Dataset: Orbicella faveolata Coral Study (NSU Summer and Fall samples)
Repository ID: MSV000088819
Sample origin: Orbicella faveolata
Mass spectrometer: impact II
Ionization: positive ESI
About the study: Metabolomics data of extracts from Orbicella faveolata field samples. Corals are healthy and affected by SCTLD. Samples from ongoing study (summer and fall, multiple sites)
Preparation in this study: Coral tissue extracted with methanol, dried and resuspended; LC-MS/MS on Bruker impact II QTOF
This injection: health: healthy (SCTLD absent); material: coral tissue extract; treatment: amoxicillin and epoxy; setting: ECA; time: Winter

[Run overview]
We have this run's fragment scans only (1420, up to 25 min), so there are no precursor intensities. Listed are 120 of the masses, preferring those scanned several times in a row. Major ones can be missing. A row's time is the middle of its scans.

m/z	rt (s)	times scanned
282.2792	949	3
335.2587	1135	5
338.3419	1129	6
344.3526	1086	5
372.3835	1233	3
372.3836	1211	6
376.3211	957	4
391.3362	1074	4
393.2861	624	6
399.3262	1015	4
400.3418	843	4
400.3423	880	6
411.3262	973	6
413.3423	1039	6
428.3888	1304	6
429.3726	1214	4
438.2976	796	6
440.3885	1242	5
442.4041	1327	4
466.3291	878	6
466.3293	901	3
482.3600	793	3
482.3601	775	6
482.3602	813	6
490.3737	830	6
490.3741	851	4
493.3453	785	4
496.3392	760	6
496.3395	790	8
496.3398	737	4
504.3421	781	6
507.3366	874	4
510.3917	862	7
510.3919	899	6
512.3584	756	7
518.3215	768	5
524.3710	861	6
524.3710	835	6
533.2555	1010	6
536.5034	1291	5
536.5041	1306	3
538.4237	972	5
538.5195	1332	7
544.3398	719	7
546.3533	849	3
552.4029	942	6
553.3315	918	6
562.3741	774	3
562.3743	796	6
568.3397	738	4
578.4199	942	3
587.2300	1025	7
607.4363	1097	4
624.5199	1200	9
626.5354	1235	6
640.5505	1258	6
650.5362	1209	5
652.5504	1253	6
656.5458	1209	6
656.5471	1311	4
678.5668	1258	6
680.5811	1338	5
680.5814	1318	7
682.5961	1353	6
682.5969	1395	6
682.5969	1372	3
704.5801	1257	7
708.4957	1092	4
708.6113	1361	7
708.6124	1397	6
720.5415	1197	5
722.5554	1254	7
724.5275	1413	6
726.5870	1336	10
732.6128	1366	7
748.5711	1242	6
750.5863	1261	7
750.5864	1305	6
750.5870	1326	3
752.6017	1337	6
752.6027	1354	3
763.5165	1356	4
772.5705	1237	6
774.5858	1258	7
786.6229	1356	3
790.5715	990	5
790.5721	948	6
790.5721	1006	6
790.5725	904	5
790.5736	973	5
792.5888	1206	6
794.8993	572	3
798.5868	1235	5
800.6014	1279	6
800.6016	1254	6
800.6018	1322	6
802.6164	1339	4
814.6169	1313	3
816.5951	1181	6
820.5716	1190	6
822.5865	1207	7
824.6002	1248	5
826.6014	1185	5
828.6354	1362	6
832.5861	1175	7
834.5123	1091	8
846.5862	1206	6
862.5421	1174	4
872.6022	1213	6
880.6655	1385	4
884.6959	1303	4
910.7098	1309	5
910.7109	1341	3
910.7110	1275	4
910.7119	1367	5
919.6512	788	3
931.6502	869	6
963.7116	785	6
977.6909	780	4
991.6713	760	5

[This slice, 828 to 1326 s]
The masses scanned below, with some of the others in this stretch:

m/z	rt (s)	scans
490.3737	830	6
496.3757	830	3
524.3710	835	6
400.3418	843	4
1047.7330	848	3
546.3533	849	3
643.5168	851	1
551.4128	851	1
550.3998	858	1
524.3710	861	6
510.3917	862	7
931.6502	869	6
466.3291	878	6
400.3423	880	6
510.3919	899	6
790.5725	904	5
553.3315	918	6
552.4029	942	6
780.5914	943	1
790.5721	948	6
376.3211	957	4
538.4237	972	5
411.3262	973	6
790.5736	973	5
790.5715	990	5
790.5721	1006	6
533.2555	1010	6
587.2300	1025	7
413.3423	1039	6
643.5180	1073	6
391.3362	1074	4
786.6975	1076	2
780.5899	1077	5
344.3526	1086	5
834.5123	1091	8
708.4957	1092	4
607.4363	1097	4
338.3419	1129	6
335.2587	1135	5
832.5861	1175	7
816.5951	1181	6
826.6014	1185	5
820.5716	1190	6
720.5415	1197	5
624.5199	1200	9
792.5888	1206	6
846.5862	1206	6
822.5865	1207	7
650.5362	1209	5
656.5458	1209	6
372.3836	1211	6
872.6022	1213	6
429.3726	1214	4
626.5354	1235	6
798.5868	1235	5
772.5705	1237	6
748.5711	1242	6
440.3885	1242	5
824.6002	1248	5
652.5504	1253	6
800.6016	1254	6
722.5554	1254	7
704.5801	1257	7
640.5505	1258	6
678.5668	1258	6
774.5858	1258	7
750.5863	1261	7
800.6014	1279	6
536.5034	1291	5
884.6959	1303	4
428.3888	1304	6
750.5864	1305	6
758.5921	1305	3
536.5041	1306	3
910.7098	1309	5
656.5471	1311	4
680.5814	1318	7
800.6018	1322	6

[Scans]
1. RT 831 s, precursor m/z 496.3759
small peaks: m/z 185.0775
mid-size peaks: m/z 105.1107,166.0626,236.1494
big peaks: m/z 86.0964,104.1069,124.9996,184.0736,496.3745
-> Likely the lipid LPC O-17:0 (C25H54NO6P, [M+H]+).

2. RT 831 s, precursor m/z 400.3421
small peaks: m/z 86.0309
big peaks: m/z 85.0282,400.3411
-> Ion formula C23H46NO4+; adduct and structure open. Likely class: Fatty Acyls.

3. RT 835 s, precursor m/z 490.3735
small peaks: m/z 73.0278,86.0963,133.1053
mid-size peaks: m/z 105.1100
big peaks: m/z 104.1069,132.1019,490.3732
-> Likely LDGCC 16:0, CCCCCCCCCCCCCCCC(=O)OCC(O)COC(OCC[N+](C)(C)C)C(=O)[O-] or a close isomer (C26H51NO7, [M+H]+).

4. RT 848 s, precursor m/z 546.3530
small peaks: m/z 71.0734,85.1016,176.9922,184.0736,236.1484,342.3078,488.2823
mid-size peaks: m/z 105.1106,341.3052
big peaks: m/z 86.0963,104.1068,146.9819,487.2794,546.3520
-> Ion C26H54NNaO7P+, likely [M+Na]+ of C26H54NO7P; structure open. Likely class: Glycerophospholipids.

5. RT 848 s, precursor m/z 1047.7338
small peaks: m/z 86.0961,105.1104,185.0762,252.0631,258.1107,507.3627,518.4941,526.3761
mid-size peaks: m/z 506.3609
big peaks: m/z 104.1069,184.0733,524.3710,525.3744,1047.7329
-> Comes out with scan 4, and the two masses fit one molecule, C26H54NO7P, as [M+Na]+ there and [2M+H]+ here. The ion is then C52H109N2O14P2+.

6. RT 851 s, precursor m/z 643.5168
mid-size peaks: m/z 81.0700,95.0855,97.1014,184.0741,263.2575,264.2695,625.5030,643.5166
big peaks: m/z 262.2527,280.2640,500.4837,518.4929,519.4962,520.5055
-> Tentatively CCCCCCCCCC=CCCC=CC(O)C(COP(=O)(O)CCN)NC(=O)CCCCCCCCCCCCCCC or a related isomer (C36H71N2O5P, [M+H]+).

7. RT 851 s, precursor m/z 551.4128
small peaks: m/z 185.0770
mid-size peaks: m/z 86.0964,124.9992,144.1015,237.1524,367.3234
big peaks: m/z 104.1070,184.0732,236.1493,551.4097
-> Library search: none. Formula: undetermined. By mass alone: 144.1015 C7H14NO2+, 104.1070 C5H14NO+, 86.0964 C5H12N+. Commonly read as 104.1070 (choline), though other structures fit.

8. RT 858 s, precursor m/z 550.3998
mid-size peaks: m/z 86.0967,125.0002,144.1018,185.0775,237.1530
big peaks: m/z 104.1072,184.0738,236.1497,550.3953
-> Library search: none. Formula: undetermined. By mass alone: 144.1018 C7H14NO2+, 104.1072 C5H14NO+, 86.0967 C5H12N+. Commonly read as 104.1072 (choline), though other structures fit.

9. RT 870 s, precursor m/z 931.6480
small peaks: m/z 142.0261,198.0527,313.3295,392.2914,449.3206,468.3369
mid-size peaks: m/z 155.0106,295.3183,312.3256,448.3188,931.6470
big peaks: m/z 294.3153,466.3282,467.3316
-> Best ion formula, uncertain: C46H97N2O12P2+.

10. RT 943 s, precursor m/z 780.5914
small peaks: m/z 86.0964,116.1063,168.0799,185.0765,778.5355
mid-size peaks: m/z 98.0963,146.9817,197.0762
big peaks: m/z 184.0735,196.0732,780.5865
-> Best ion formula, uncertain: C45H83NO7P+.

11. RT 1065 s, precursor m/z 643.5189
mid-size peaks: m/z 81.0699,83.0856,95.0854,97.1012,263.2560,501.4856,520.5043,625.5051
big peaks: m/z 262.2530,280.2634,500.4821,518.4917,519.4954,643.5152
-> Best ion formula, uncertain: C36H72N2O5P+.
Chance of each structure for C36H71N2O5P [M+H]+:
  CCCCCCCCCC=CCCC=CC(O)C(COP(=O)(O)CCN)NC(=O)CCCCCCCCCCCCCCC: 56%
  not listed: 44%

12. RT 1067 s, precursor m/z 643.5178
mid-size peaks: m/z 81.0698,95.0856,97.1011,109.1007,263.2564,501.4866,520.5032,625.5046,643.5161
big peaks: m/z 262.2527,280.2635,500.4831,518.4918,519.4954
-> Best ion formula, uncertain: C36H72N2O5P+.
Chance of each structure for C36H71N2O5P [M+H]+:
  CCCCCCCCCC=CCCC=CC(O)C(COP(=O)(O)CCN)NC(=O)CCCCCCCCCCCCCCC: 56%
  not listed: 44%

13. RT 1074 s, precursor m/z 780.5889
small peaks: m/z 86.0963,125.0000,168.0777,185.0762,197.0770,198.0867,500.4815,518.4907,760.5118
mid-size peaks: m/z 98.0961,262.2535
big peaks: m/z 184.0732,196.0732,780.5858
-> Best ion formula, uncertain: C45H83NO7P+.

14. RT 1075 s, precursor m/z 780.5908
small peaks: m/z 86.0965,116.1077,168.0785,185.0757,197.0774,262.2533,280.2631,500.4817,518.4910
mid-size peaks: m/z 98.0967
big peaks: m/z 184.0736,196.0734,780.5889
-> Best ion formula, uncertain: C45H83NO7P+.

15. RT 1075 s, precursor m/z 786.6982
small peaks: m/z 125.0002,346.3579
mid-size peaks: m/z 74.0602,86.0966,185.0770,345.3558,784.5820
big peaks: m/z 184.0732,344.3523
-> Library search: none. Formula: undetermined. By mass alone: 86.0966 C5H12N+, 74.0602 C3H8NO+.

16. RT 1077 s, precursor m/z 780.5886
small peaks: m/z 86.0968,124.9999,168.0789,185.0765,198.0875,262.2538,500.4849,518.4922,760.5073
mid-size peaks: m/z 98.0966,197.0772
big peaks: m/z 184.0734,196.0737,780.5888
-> Best ion formula, uncertain: C45H83NO7P+.

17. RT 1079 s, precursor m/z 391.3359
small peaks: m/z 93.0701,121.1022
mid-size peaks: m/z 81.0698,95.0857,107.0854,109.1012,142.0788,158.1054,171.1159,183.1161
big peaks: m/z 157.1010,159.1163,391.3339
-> Best ion formula, uncertain: C29H43+. This ion alone may not settle the call.

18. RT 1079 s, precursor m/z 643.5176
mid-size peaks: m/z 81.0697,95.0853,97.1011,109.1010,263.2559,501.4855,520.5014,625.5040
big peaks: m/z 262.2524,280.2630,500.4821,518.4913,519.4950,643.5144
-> Ion C36H72N2O5P+, likely [M+H]+ of C36H71N2O5P; structure open.
Chance of each structure for C36H71N2O5P [M+H]+:
  CCCCCCCCCC=CCCC=CC(O)C(COP(=O)(O)CCN)NC(=O)CCCCCCCCCCCCCCC: 56%
  not listed: 44%

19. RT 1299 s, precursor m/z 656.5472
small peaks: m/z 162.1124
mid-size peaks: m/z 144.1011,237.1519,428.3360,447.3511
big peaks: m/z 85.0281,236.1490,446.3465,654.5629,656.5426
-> DGTS or DGTA betaine lipid; DGTS 28:0; C38H73NO7; [M+H]+.

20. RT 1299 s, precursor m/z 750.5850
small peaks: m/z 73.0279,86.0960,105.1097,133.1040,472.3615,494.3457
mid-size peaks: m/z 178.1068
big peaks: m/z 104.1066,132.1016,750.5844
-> Ion formula C44H80NO8+; adduct and structure open. Likely class: Glycerolipids.

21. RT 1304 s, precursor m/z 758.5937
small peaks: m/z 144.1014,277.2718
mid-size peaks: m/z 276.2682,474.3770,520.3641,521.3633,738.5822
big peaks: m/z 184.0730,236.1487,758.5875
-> DGTS 36:5, C46H79NO7, [M+H]+; DGTS or DGTA betaine lipid by its class-specific fragments.

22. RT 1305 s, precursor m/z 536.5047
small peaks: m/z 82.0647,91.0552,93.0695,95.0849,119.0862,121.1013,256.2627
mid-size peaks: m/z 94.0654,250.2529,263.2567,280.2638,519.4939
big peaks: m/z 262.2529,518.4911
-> Ion C34H66NO3+, likely [M+H]+ of C34H65NO3; structure open.

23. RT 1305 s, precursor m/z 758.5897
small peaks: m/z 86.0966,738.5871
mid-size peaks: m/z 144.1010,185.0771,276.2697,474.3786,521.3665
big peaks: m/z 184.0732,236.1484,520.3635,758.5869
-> Level 3: DGTS 36:5 | C46H79NO7 | [M+H]+. Sum composition; the individual chains are not resolved.

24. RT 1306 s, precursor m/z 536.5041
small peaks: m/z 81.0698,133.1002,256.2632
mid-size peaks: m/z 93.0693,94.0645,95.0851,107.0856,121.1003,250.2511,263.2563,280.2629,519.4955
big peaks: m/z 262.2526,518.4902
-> Ion C34H66NO3+, likely [M+H]+ of C34H65NO3; structure open.

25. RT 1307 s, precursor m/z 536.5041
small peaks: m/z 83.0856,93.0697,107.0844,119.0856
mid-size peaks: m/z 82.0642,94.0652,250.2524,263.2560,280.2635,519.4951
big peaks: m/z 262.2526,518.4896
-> Ion C34H66NO3+, likely [M+H]+ of C34H65NO3; structure open. Likely class: Sphingolipids.

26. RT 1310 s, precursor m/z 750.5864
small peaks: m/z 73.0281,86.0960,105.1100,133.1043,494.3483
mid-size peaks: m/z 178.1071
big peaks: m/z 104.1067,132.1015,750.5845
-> Ion formula C44H80NO8+; adduct and structure open. Likely class: Glycerolipids.

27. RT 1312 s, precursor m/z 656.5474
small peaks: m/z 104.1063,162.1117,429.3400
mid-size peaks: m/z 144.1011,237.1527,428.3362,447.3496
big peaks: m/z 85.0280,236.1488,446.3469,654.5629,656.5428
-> Fragments are those of a DGTS or DGTA betaine lipid. Mass fits DGTS 28:0, C38H73NO7, as [M+H]+.

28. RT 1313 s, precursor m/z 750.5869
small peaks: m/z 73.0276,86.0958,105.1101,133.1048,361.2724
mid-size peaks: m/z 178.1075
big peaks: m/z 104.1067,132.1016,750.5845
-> Ion formula C44H80NO8+; adduct and structure open. Likely class: Glycerolipids.

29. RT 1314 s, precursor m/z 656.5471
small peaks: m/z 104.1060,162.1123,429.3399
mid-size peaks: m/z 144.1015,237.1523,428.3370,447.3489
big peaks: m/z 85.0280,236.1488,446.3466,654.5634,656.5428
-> DGTS or DGTA betaine lipid; DGTS 28:0; C38H73NO7; [M+H]+.

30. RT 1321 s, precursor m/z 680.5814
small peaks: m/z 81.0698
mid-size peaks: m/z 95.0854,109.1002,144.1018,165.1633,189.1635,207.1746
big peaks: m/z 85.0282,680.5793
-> Precursor ion composition C41H78NO6+; no structure assigned.

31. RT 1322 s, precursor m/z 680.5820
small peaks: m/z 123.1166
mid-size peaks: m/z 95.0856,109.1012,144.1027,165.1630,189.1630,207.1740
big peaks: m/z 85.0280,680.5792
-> Formula only (level 4): ion C41H78NO6+; adduct uncertain.

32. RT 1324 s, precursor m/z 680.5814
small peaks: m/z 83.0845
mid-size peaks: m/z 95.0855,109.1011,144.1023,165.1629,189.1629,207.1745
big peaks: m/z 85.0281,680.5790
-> Level 4: C41H78NO6+.

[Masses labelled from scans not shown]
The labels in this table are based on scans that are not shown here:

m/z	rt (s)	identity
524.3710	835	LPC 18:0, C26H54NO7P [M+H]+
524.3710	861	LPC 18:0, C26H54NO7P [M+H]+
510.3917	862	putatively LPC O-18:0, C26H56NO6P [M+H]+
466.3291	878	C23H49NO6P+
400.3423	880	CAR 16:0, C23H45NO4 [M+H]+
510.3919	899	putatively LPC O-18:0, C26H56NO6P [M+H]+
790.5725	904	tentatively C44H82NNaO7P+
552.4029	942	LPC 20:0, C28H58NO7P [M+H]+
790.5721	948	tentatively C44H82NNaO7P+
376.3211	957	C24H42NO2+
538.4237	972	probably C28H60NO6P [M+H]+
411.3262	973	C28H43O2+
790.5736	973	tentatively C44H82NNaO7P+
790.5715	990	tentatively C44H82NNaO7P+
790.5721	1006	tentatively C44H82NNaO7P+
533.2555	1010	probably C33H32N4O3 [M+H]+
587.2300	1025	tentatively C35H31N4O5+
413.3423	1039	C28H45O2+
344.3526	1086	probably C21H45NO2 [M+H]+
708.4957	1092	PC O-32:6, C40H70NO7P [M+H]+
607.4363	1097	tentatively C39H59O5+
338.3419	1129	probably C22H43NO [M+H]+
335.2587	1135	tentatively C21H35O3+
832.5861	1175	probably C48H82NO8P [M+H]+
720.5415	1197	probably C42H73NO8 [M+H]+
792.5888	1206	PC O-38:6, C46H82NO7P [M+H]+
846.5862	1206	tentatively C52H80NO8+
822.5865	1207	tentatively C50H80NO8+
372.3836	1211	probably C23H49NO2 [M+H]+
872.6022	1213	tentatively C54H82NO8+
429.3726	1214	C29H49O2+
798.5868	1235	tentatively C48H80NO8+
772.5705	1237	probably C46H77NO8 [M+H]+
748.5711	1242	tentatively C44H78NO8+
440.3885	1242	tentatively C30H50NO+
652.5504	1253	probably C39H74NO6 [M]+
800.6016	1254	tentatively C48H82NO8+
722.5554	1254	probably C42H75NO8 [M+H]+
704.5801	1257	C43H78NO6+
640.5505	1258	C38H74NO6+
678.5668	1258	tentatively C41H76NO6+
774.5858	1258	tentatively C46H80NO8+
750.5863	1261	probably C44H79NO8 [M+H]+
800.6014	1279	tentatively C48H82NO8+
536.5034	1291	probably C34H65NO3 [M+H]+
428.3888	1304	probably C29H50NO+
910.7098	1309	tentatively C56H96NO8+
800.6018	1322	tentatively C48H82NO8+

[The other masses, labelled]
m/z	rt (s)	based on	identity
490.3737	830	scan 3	likely LDGCC 16:0 or an isomer, C26H51NO7 [M+H]+
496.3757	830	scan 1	likely LPC O-17:0, C25H54NO6P [M+H]+
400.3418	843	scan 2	C23H46NO4+
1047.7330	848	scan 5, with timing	probably [2M+H]+ of the molecule that gives 546.3533 (C26H54NO7P)
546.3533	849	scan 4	probably C26H54NO7P [M+Na]+
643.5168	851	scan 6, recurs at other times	tentatively CCCCCCCCCC=CCCC=CC(O)C(COP(=O)(O)CCN)NC(=O)CCCCCCCCCCCCCCC or an isomer, C36H71N2O5P [M+H]+ (perhaps background, or a peak's tail)
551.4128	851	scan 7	unassigned
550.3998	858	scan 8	unassigned
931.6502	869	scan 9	tentatively C46H97N2O12P2+
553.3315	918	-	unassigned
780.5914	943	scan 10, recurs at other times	tentatively C45H83NO7P+ (perhaps background, or a peak's tail)
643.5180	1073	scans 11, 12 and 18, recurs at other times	probably C36H71N2O5P [M+H]+ (perhaps background, or a peak's tail)
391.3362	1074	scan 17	tentatively C29H43+
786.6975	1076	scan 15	unassigned
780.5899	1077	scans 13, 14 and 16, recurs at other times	tentatively C45H83NO7P+ (perhaps background, or a peak's tail)
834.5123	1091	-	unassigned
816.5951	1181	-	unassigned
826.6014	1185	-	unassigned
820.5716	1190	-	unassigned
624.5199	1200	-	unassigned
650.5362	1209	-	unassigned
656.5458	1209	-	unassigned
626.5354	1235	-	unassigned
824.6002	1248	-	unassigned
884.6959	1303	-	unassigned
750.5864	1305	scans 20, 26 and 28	C44H80NO8+
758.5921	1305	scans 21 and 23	DGTS 36:5, C46H79NO7 [M+H]+
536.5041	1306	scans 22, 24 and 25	probably C34H65NO3 [M+H]+
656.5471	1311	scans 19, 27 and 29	DGTS 28:0, C38H73NO7 [M+H]+
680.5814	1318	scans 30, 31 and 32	C41H78NO6+

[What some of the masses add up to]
- At 849 s, 2 masses probably come from one molecule, C26H54NO7P: 546.3533 [M+Na]+ and 1047.7330 [2M+H]+.